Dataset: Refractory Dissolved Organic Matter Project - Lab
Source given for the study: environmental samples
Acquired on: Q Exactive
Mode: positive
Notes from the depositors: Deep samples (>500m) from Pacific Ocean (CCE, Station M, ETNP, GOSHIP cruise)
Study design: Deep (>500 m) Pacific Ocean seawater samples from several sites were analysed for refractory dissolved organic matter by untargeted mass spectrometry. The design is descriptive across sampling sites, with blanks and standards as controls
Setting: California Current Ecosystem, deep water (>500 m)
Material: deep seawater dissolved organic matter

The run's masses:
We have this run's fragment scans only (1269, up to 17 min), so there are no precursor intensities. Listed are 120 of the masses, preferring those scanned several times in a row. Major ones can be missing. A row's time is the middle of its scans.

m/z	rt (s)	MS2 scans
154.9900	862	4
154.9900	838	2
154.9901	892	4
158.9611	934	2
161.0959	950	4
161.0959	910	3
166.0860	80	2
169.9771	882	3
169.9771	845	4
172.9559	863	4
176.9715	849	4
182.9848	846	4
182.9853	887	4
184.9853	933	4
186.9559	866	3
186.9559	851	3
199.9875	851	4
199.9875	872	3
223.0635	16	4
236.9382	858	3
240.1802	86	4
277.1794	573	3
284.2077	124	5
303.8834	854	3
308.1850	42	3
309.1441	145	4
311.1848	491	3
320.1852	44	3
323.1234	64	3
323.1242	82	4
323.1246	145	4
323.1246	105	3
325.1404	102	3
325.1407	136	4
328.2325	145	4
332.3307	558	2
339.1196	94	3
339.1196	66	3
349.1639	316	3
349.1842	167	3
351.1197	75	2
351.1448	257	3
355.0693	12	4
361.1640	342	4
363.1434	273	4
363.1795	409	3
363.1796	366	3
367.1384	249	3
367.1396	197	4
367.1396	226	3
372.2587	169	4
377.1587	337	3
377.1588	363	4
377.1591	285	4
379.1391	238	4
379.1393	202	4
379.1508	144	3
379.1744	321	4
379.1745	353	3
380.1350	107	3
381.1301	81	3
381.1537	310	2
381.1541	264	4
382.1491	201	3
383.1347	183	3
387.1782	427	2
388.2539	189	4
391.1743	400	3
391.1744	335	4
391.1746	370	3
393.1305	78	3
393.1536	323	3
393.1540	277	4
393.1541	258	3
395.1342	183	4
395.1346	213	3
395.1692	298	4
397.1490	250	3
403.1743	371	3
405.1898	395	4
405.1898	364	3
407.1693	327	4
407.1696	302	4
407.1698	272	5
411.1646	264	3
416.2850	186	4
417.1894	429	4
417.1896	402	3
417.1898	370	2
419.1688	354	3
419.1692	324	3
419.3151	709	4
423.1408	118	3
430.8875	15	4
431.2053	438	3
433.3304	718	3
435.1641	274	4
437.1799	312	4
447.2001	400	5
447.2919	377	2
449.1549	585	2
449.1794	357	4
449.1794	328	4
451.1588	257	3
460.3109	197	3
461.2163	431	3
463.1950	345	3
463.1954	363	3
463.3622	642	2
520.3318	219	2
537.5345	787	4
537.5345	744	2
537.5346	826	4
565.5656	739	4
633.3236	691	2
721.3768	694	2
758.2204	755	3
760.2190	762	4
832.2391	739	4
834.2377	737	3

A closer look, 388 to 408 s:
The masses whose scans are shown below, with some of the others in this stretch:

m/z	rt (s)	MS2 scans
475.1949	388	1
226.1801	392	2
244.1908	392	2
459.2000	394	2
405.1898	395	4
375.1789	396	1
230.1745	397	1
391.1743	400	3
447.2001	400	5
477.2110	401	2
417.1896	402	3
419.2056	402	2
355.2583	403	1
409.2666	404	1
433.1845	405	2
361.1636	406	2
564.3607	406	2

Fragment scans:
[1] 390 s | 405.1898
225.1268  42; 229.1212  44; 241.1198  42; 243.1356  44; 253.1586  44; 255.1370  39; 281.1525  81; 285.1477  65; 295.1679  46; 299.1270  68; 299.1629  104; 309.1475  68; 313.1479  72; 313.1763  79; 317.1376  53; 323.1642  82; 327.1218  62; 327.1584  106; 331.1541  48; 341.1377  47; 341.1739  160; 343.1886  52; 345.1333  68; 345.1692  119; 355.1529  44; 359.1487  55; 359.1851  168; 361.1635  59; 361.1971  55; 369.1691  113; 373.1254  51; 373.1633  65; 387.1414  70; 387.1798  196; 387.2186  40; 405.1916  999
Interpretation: Losses from the precursor: CH4O to 373.1633, CH2O2 + H2O to 341.1739, C6H10O5 to 243.1356, C6H12O6 to 225.1268. No formula scored well. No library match.

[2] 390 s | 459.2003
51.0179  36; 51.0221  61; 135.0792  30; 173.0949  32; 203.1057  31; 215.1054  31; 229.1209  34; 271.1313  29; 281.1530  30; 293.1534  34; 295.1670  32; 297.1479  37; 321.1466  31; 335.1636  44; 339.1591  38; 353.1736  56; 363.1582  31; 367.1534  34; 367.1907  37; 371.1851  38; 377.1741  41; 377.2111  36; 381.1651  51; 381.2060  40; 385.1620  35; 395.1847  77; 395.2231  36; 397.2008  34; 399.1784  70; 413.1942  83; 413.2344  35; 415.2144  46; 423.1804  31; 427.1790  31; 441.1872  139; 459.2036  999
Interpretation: Losses from the precursor: CH2O2 to 413.1942, C2H4O2 to 399.1784, C6H10O5 to 297.1479. Small ions: 173.0949 C12H13O+. No formula scored well. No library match.

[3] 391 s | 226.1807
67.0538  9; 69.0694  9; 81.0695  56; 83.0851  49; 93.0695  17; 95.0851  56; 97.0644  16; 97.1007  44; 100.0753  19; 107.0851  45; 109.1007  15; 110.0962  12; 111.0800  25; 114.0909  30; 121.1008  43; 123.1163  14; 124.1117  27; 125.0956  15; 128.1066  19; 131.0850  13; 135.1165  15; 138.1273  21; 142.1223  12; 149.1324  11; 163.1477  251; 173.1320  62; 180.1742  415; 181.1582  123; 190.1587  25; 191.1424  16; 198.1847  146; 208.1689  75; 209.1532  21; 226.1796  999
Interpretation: Ion formula C13H24NO2+; adduct and structure open.
Fragment ions: 81.0695 C6H9+; 83.0851 C6H11+; 93.0695 C7H9+; 95.0851 C7H11+; 97.1007 C7H13+; 100.0753 C5H10NO+; 107.0851 C8H11+; 111.0800 C7H11O+; 114.0909 C6H12NO+; 121.1008 C9H13+; 124.1117 C8H14N+; 128.1066 C7H14NO+ loss of C6H10O; 138.1273 C9H16N+ loss of C4H8O2; 163.1477 C12H19+ loss of CH5NO2; 173.1320 C13H17+ loss of 2 H2O + NH3; 180.1742 C12H22N+ loss of CH2O2; 181.1582 C12H21O+ loss of CH3NO; 190.1587 C13H20N+ loss of 2 H2O; 198.1847 C12H24NO+ loss of CO; 208.1689 C13H22NO+ loss of H2O; 209.1532 C13H21O2+ loss of NH3; 226.1796 C13H24NO2+ (precursor)

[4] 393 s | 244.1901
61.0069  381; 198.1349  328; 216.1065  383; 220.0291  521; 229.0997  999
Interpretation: Ion formula C13H26NO3+; adduct and structure open. This scan alone may not settle the call.

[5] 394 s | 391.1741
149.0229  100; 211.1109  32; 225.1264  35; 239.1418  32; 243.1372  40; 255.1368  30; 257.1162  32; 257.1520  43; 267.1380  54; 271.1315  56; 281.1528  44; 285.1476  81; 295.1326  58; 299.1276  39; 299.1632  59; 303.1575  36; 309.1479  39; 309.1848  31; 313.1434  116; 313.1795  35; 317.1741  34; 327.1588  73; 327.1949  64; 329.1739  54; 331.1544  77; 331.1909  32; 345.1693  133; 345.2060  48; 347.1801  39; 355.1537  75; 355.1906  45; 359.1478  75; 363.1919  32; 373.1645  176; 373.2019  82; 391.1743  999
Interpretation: Ion C21H27O7+, likely [M+H]+ of C21H26O7; structure open.

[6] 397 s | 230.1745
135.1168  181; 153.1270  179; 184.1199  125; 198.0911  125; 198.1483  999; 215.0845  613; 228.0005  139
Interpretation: Ion formula C12H24NO3+; adduct and structure open. This scan alone may not settle the call.
Fragment ions: 135.1168 C10H15+; 153.1270 C10H17O+ loss of C2H7NO2; 198.1483 C11H20NO2+ loss of CH4O

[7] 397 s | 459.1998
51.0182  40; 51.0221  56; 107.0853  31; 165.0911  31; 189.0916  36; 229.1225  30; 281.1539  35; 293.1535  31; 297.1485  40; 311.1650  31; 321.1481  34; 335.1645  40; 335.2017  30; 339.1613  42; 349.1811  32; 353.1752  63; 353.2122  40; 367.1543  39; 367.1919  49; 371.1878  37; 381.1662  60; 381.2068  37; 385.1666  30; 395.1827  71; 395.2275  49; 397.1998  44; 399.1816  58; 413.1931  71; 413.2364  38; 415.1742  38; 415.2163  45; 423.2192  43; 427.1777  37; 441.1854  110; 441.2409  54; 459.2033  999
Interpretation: Losses from the precursor: CH2O2 to 413.1931, CH2O2 + H2O to 395.1827. Small ions: 107.0853 C8H11+. No formula scored well. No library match.

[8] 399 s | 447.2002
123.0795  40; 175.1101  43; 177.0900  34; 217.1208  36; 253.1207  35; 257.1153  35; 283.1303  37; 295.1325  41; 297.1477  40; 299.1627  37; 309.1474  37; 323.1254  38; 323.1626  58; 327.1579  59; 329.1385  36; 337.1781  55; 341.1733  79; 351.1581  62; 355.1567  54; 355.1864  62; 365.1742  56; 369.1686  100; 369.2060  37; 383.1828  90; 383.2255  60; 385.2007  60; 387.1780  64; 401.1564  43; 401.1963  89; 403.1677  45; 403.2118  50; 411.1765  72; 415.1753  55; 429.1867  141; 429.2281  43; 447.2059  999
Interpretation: Losses from the precursor: C2H6O to 401.1564, C2H4O2 to 387.1780, CH2O2 + H2O to 383.1828. Small ions: 123.0795 C8H11O+. No formula scored well. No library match.

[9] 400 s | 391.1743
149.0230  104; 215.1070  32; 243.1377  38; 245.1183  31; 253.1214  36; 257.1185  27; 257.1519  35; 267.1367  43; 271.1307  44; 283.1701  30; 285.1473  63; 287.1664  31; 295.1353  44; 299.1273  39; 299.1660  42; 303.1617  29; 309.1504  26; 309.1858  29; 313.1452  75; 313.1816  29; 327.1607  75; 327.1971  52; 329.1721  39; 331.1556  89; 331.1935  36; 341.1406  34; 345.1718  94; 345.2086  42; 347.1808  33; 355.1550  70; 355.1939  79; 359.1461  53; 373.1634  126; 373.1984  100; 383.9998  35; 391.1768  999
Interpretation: Losses from the precursor: H2O to 373.1634, CH4O to 359.1461. No formula scored well. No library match.

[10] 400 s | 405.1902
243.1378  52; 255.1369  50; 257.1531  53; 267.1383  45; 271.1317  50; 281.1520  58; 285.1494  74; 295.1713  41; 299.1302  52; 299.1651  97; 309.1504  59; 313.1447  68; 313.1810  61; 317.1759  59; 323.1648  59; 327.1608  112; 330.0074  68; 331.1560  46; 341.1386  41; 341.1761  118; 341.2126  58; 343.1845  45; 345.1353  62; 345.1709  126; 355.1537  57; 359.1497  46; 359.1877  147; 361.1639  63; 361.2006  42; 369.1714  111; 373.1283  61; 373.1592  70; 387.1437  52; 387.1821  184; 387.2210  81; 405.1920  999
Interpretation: Losses from the precursor: CO2 to 361.2006, C6H10O5 to 243.1378. No formula scored well. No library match.

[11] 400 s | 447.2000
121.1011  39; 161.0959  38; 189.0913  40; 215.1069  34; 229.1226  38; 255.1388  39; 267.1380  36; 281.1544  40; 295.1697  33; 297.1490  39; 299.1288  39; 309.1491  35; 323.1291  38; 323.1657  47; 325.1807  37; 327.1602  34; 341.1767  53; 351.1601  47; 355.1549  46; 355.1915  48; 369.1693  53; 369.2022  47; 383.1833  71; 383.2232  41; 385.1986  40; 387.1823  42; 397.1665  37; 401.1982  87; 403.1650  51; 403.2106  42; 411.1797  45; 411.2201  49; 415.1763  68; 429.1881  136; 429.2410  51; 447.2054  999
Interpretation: Losses from the precursor: H2O to 429.1881, CH2O2 + H2O to 383.1833. Small ions: 121.1011 C9H13+. No formula scored well. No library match.

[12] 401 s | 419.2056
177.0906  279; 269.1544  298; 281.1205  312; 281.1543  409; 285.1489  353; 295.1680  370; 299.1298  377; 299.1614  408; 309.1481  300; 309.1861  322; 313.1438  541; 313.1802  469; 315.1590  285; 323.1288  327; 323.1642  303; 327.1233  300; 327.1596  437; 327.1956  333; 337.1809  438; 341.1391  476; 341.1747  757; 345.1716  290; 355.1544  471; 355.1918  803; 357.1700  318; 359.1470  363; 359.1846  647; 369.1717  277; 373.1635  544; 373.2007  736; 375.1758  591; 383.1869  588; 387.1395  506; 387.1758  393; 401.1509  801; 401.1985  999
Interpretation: Losses from the precursor: C2H6O to 373.1635, C2H4O2 to 359.1846. No formula scored well. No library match.

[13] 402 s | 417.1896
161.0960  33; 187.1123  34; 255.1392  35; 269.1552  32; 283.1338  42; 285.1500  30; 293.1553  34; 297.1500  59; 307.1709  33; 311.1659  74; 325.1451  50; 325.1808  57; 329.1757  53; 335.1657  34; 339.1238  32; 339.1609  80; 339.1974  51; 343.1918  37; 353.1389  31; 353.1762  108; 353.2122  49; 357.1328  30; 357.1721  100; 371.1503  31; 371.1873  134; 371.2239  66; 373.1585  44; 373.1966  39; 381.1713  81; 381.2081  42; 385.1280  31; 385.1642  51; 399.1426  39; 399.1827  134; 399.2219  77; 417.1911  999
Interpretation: Ion formula C23H29O7+; adduct and structure open. This scan alone may not settle the call.

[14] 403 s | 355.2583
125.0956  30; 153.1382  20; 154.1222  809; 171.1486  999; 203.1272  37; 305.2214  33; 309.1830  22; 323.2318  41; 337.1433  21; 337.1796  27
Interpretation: Ion formula probably C19H35N2O4+.
Fragment ions: 154.1222 C9H16NO+; 171.1486 C9H19N2O+; 323.2318 C18H31N2O3+ loss of CH4O

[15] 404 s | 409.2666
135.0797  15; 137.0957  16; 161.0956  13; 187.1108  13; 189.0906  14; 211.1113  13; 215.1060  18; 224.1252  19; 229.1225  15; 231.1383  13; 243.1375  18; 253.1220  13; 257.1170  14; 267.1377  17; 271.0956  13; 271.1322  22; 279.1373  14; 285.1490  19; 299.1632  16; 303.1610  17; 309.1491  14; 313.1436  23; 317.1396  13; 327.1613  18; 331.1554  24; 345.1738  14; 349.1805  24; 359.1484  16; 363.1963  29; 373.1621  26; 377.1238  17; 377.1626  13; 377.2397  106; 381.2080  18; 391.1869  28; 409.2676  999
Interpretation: Losses from the precursor: CH4O to 377.2397. Small ions: 137.0957 C9H13O+, 135.0797 C9H11O+. No formula scored well. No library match.

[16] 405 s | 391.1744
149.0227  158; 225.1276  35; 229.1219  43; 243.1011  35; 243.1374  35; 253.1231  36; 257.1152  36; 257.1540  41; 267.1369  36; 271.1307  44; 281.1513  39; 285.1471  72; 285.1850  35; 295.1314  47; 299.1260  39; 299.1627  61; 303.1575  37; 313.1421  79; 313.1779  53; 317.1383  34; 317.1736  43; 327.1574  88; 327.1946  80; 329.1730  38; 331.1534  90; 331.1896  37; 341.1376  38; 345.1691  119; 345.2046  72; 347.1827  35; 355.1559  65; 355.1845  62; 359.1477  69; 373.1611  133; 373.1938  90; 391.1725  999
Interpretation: Ion C21H27O7+, likely [M+H]+ of C21H26O7; structure open.
Fragment ions: 149.0227 C8H5O3+; 229.1219 C15H17O2+; 243.1011 C15H15O3+; 243.1374 C16H19O2+; 257.1152 C16H17O3+; 267.1369 C18H19O2+; 271.1307 C17H19O3+; 285.1471 C18H21O3+; 295.1314 C19H19O3+; 299.1260 C18H19O4+ loss of C3H8O3; 299.1627 C19H23O3+ loss of C2H4O4; 303.1575 C18H23O4+ loss of C3H4O3; 313.1421 C19H21O4+ loss of C2H6O3; 313.1779 C20H25O3+ loss of CH2O4; 317.1736 C19H25O4+ loss of C2H2O3; 327.1574 C20H23O4+ loss of CH2O2 + H2O; 329.1730 C20H25O4+ loss of CH2O3; 331.1534 C19H23O5+ loss of C2H4O2; 341.1376 C20H21O5+; 345.1691 C20H25O5+ loss of CH2O2; 359.1477 C20H23O6+ loss of CH4O; 391.1725 C21H27O7+ (precursor)

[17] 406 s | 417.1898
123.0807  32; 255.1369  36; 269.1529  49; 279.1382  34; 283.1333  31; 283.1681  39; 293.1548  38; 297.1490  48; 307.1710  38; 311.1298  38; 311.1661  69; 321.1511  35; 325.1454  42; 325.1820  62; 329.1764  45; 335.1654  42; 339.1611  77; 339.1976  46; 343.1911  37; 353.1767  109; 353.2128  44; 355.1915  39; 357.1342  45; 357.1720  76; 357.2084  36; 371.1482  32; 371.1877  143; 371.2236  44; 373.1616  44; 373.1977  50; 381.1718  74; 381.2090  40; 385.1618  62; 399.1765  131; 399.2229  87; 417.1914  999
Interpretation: Ion formula C23H29O7+; adduct and structure open. This scan alone may not settle the call.

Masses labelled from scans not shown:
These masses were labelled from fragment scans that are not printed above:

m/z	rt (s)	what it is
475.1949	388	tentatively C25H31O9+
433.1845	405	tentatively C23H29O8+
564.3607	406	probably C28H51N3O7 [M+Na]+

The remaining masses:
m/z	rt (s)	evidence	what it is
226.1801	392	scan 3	C13H24NO2+
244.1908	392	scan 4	probably C13H26NO3+
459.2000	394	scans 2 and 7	unassigned
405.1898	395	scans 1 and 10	unassigned
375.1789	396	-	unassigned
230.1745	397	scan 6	probably C12H24NO3+
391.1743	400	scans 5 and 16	probably C21H26O7 [M+H]+
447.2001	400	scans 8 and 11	unassigned
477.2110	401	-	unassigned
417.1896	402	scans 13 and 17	probably C23H29O7+
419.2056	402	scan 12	unassigned
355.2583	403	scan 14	tentatively C19H35N2O4+
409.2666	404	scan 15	unassigned
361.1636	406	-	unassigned